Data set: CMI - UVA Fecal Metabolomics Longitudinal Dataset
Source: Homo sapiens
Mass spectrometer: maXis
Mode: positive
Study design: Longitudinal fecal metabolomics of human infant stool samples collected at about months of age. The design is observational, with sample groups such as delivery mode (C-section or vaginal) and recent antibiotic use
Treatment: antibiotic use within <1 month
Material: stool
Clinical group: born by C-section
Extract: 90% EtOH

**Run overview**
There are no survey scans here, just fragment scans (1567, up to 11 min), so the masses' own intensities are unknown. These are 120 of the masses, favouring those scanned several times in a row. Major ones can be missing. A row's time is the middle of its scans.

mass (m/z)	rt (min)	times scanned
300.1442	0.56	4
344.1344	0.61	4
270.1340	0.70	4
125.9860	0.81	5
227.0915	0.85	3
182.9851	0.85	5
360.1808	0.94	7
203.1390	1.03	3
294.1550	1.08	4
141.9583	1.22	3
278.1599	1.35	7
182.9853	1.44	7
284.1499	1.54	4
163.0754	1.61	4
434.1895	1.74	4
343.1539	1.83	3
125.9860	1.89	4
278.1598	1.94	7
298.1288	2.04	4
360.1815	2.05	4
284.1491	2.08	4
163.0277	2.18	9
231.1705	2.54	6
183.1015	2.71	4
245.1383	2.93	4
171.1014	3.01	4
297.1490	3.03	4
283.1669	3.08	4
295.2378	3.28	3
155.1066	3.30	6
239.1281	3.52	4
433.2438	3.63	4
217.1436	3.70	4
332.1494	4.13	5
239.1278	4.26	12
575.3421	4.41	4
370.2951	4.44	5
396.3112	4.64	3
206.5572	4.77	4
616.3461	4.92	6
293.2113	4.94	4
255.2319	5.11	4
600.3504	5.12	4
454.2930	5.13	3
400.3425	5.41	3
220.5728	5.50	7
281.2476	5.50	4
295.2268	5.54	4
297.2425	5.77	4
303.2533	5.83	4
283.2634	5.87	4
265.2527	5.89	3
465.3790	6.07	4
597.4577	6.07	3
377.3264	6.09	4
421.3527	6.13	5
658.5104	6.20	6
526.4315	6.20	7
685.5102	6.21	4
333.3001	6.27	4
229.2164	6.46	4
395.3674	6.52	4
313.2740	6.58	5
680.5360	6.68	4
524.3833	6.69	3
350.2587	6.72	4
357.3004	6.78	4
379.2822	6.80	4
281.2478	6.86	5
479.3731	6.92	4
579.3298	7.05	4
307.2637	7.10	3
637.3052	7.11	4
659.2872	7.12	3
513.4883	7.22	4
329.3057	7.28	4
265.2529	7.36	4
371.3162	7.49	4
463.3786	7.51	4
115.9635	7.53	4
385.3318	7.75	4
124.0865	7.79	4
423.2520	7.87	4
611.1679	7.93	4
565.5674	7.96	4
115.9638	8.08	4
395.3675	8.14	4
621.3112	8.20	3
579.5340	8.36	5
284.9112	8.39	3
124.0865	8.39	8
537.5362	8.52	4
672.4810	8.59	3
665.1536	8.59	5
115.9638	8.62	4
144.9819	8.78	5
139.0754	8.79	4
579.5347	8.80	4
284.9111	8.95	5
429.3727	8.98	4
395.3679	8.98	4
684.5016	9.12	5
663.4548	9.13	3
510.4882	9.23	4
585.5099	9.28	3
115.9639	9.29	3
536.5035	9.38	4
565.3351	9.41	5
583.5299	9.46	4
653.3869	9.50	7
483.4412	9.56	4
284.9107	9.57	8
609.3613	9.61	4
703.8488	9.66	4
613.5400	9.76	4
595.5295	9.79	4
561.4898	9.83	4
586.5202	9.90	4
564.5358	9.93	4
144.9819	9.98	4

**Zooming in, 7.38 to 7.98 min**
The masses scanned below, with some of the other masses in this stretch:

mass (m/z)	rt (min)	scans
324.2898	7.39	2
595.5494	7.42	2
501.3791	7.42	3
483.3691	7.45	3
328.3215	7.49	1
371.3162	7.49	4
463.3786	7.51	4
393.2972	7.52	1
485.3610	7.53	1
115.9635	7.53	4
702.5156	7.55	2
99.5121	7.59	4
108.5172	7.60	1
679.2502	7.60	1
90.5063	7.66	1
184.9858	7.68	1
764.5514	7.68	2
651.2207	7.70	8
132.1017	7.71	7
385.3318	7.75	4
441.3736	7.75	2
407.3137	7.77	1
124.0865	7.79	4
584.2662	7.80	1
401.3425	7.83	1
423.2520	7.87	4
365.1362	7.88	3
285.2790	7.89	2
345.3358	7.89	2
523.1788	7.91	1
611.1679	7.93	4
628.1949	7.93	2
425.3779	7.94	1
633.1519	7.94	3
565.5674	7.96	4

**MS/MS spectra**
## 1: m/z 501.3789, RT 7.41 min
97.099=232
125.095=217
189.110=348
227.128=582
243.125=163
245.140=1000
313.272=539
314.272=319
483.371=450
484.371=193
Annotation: The ion is C28H53O7+. This scan alone may not settle the call.

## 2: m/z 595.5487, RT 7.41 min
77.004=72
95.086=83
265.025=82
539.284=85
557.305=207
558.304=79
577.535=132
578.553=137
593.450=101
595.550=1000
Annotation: Low-mass fragments fit 95.086 C7H11+.

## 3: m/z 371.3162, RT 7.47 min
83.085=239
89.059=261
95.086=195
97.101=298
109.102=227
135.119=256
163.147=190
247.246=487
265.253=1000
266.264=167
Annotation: Ion formula probably C22H43O4+. This scan alone may not settle the call.
Fragment ions: 265.253: C18H33O+; 163.147: C12H19+; 97.101: C7H13+; 95.086: C7H11+; 83.085: C6H11+

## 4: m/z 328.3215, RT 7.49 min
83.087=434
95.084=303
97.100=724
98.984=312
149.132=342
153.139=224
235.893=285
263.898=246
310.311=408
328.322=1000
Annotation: The ion is C20H42NO2+. Much of the strong signal is not assigned to this ion.

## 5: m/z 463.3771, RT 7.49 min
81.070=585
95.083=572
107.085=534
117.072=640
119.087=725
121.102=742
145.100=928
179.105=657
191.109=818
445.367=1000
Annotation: The ion is C29H51O4+. This scan alone may not settle the call.

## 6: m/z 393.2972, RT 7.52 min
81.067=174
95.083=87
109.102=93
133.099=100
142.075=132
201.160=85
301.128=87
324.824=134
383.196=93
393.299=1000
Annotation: The ion is C22H42NaO4+. This ion alone may not settle the call.

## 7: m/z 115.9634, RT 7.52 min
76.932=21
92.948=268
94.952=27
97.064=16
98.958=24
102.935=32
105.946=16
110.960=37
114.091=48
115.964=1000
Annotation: Reads as inorganic or metal-containing ion.

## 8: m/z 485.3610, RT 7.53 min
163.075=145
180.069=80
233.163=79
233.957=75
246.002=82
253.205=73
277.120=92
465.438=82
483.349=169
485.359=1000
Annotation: The ion is C29H50NaO4+. This ion alone may not settle the call.

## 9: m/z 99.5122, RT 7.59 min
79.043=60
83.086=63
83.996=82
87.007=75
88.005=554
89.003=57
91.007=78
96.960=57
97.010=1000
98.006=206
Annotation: Unknown.

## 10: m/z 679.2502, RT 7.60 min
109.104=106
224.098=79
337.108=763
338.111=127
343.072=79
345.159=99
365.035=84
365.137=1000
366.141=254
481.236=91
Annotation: Not annotated.

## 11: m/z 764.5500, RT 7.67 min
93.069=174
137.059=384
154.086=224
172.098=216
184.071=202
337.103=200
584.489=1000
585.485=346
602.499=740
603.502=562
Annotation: Low-mass fragments fit 154.086 C8H12NO2+.

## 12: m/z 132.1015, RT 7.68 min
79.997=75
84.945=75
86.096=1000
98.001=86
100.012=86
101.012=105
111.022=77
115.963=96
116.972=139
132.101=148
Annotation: C6H14NO2+; most likely C6H13NO2 as [M+H]+. No structure assigned. Class: Carboxylic acids and derivatives. This scan alone may not settle the call.
Fragment ions: 132.101: precursor; 86.096: C5H12N+ (CH2O2 lost)
Ranked candidates for C6H13NO2 [M+H]+: Leucine, CC(C)CC(N)C(=O)O: 0.47; Isoleucine, CCC(C)C(N)C(=O)O: 0.06; not listed: 0.47

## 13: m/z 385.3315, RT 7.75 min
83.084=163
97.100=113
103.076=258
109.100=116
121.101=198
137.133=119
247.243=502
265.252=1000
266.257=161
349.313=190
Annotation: A weak lead: MG 20:1, C23H44O4, [M+H]+. This scan alone may not settle the call.
Fragment ions: 265.252: C18H33O+; 137.133: C10H17+; 121.101: C9H13+; 103.076: C5H11O2+; 97.100: C7H13+

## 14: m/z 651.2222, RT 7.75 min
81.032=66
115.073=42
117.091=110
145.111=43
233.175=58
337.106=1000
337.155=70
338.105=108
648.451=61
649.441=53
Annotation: Ion formula probably C36H36NaO10+. This scan alone may not settle the call.
Fragment ions: 337.155: C23H22NaO+; 337.106: C20H17O5+; 233.175: C12H25O4+; 117.091: C6H13O2+

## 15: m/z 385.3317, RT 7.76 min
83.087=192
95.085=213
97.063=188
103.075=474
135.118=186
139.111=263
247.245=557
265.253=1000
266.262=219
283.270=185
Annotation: The ion is C23H45O4+. This scan alone may not settle the call.

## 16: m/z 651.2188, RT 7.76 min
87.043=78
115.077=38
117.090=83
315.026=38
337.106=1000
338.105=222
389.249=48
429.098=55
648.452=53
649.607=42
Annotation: Ion formula probably C36H36NaO10+. This scan alone may not settle the call.
Fragment ions: 337.106: C20H17O5+; 87.043: C4H7O2+

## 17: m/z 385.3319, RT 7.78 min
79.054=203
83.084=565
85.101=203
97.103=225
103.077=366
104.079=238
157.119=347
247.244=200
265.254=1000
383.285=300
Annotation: The ion is C23H45O4+. This scan alone may not settle the call. Much of the strong signal is not assigned to this ion.

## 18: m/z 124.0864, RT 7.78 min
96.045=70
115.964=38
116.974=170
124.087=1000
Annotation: The ion is C6H10N3+. This scan alone may not settle the call.

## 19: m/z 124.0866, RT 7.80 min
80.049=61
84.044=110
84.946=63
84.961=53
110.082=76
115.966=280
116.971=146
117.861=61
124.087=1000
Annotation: The ion is C6H10N3+. This scan alone may not settle the call.

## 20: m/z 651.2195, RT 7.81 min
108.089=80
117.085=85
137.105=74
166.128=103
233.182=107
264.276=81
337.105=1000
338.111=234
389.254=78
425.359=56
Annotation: Ion formula probably C36H36NaO10+.
Fragment ions: 337.105: C18H18NaO5+

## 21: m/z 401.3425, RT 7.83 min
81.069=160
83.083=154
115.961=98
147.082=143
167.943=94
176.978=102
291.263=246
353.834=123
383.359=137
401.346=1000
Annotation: No annotation.

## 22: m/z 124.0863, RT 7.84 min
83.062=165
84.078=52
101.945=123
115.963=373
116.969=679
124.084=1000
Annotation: Reads as inorganic or metal-containing ion. This scan alone may not settle the call.

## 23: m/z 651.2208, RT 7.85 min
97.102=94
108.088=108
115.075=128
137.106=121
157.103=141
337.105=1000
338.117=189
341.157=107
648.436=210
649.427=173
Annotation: Ion formula probably C36H36NaO10+.
Fragment ions: 337.105: C20H17O5+; 115.075: C6H11O2+; 97.102: C7H13+

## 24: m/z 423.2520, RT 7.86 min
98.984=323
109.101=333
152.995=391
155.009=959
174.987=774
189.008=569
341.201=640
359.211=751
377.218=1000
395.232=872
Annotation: Low-mass fragments fit 109.101 C8H13+.

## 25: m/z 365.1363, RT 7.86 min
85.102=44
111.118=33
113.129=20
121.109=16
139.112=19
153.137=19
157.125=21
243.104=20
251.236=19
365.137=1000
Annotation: Ion formula probably C20H22NaO5+. This scan alone may not settle the call.

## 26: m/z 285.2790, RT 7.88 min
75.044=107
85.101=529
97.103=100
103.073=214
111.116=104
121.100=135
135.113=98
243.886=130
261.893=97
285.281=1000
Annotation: Low-mass fragments fit 85.101 C6H13+, 75.044 C3H7O2+.

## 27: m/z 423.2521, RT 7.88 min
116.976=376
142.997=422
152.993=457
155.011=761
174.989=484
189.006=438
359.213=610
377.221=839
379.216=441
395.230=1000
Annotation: Low-mass fragments fit 142.997 C5H3O5+.

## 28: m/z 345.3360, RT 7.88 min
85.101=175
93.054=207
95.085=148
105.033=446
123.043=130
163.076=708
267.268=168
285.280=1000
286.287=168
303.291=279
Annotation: Ion formula probably C21H45O3+. This scan alone may not settle the call.

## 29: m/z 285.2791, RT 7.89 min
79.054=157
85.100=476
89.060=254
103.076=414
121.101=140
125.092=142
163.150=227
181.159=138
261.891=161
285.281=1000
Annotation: Low-mass fragments fit 89.060 C4H9O2+, 79.054 C6H7+. Often a marker: 89.060 (polyethylene glycol unit); isomers are possible.

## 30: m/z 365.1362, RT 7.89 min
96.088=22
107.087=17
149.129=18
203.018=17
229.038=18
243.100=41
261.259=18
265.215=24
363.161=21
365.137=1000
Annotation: Ion formula probably C20H22NaO5+.

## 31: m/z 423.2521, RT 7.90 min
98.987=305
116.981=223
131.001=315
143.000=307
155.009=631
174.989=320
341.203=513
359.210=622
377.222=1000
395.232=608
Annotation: No confident match or formula.

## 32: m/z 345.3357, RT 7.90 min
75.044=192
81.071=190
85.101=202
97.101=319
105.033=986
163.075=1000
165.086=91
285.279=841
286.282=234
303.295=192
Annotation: Ion formula probably C21H45O3+. This scan alone may not settle the call.

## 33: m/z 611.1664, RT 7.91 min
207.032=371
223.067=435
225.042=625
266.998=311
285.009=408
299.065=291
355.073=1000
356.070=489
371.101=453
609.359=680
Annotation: No annotation.

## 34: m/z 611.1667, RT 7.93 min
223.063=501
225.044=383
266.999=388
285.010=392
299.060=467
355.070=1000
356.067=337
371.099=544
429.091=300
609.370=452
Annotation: Reads as siloxane background ion.

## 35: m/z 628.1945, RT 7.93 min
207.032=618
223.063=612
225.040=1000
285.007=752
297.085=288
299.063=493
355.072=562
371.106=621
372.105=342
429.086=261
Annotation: Reads as siloxane background ion. This scan alone may not settle the call.

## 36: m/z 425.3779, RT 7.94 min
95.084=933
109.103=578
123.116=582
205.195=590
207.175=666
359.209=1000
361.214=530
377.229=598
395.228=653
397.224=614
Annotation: Low-mass fragments fit 123.116 C9H15+.

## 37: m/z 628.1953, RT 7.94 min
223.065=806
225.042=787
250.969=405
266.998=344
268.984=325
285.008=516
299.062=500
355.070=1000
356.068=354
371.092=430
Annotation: Unknown.

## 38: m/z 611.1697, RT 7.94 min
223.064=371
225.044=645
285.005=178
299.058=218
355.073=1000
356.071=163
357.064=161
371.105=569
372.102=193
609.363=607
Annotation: Ion formula probably C21H28N10O10P+. The call may need more than this one scan.
Fragment ions: 371.105: C11H15N8O7+

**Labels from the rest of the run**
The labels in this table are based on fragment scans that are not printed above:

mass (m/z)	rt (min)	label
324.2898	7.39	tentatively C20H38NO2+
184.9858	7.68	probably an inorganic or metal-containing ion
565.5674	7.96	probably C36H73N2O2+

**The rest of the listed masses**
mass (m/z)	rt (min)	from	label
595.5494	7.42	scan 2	unknown
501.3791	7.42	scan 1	probably C28H53O7+
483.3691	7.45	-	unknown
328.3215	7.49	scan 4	probably C20H42NO2+ (the spectrum may be mixed)
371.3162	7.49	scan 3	tentatively C22H43O4+
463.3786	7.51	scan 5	probably C29H51O4+
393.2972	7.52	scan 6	probably C22H42NaO4+
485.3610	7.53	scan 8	probably C29H50NaO4+
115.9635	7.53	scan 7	probably an inorganic or metal-containing ion
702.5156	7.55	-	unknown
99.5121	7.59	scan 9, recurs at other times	unknown (perhaps background, or a peak's tail)
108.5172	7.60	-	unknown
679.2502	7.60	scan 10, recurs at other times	unknown (perhaps background, or a peak's tail)
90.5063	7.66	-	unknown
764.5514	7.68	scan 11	unknown
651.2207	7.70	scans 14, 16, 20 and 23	tentatively C36H36NaO10+
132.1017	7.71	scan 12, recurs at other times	probably C6H13NO2 [M+H]+ (perhaps background, or a peak's tail)
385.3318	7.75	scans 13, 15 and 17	tentatively MG 20:1, C23H44O4 [M+H]+
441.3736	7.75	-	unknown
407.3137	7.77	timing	probably [M+Na]+ of the molecule that gives 385.3318 (tentatively MG 20:1)
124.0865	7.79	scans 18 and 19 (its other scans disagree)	probably C6H10N3+
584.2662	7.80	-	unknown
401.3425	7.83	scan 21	unknown
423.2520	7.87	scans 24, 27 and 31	unknown
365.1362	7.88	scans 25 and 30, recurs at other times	tentatively C20H22NaO5+ (perhaps background, or a peak's tail)
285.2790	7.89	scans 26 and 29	unknown
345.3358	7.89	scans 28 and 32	tentatively C21H45O3+
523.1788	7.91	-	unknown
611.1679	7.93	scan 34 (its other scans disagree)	probably a siloxane background ion
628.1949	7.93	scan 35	probably a siloxane background ion
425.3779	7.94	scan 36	unknown
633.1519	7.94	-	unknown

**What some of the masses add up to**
- At 7.75 min, 2 masses probably come from one molecule, tentatively MG 20:1 (C23H44O4): 385.3318 [M+H]+ and 407.3137 [M+Na]+.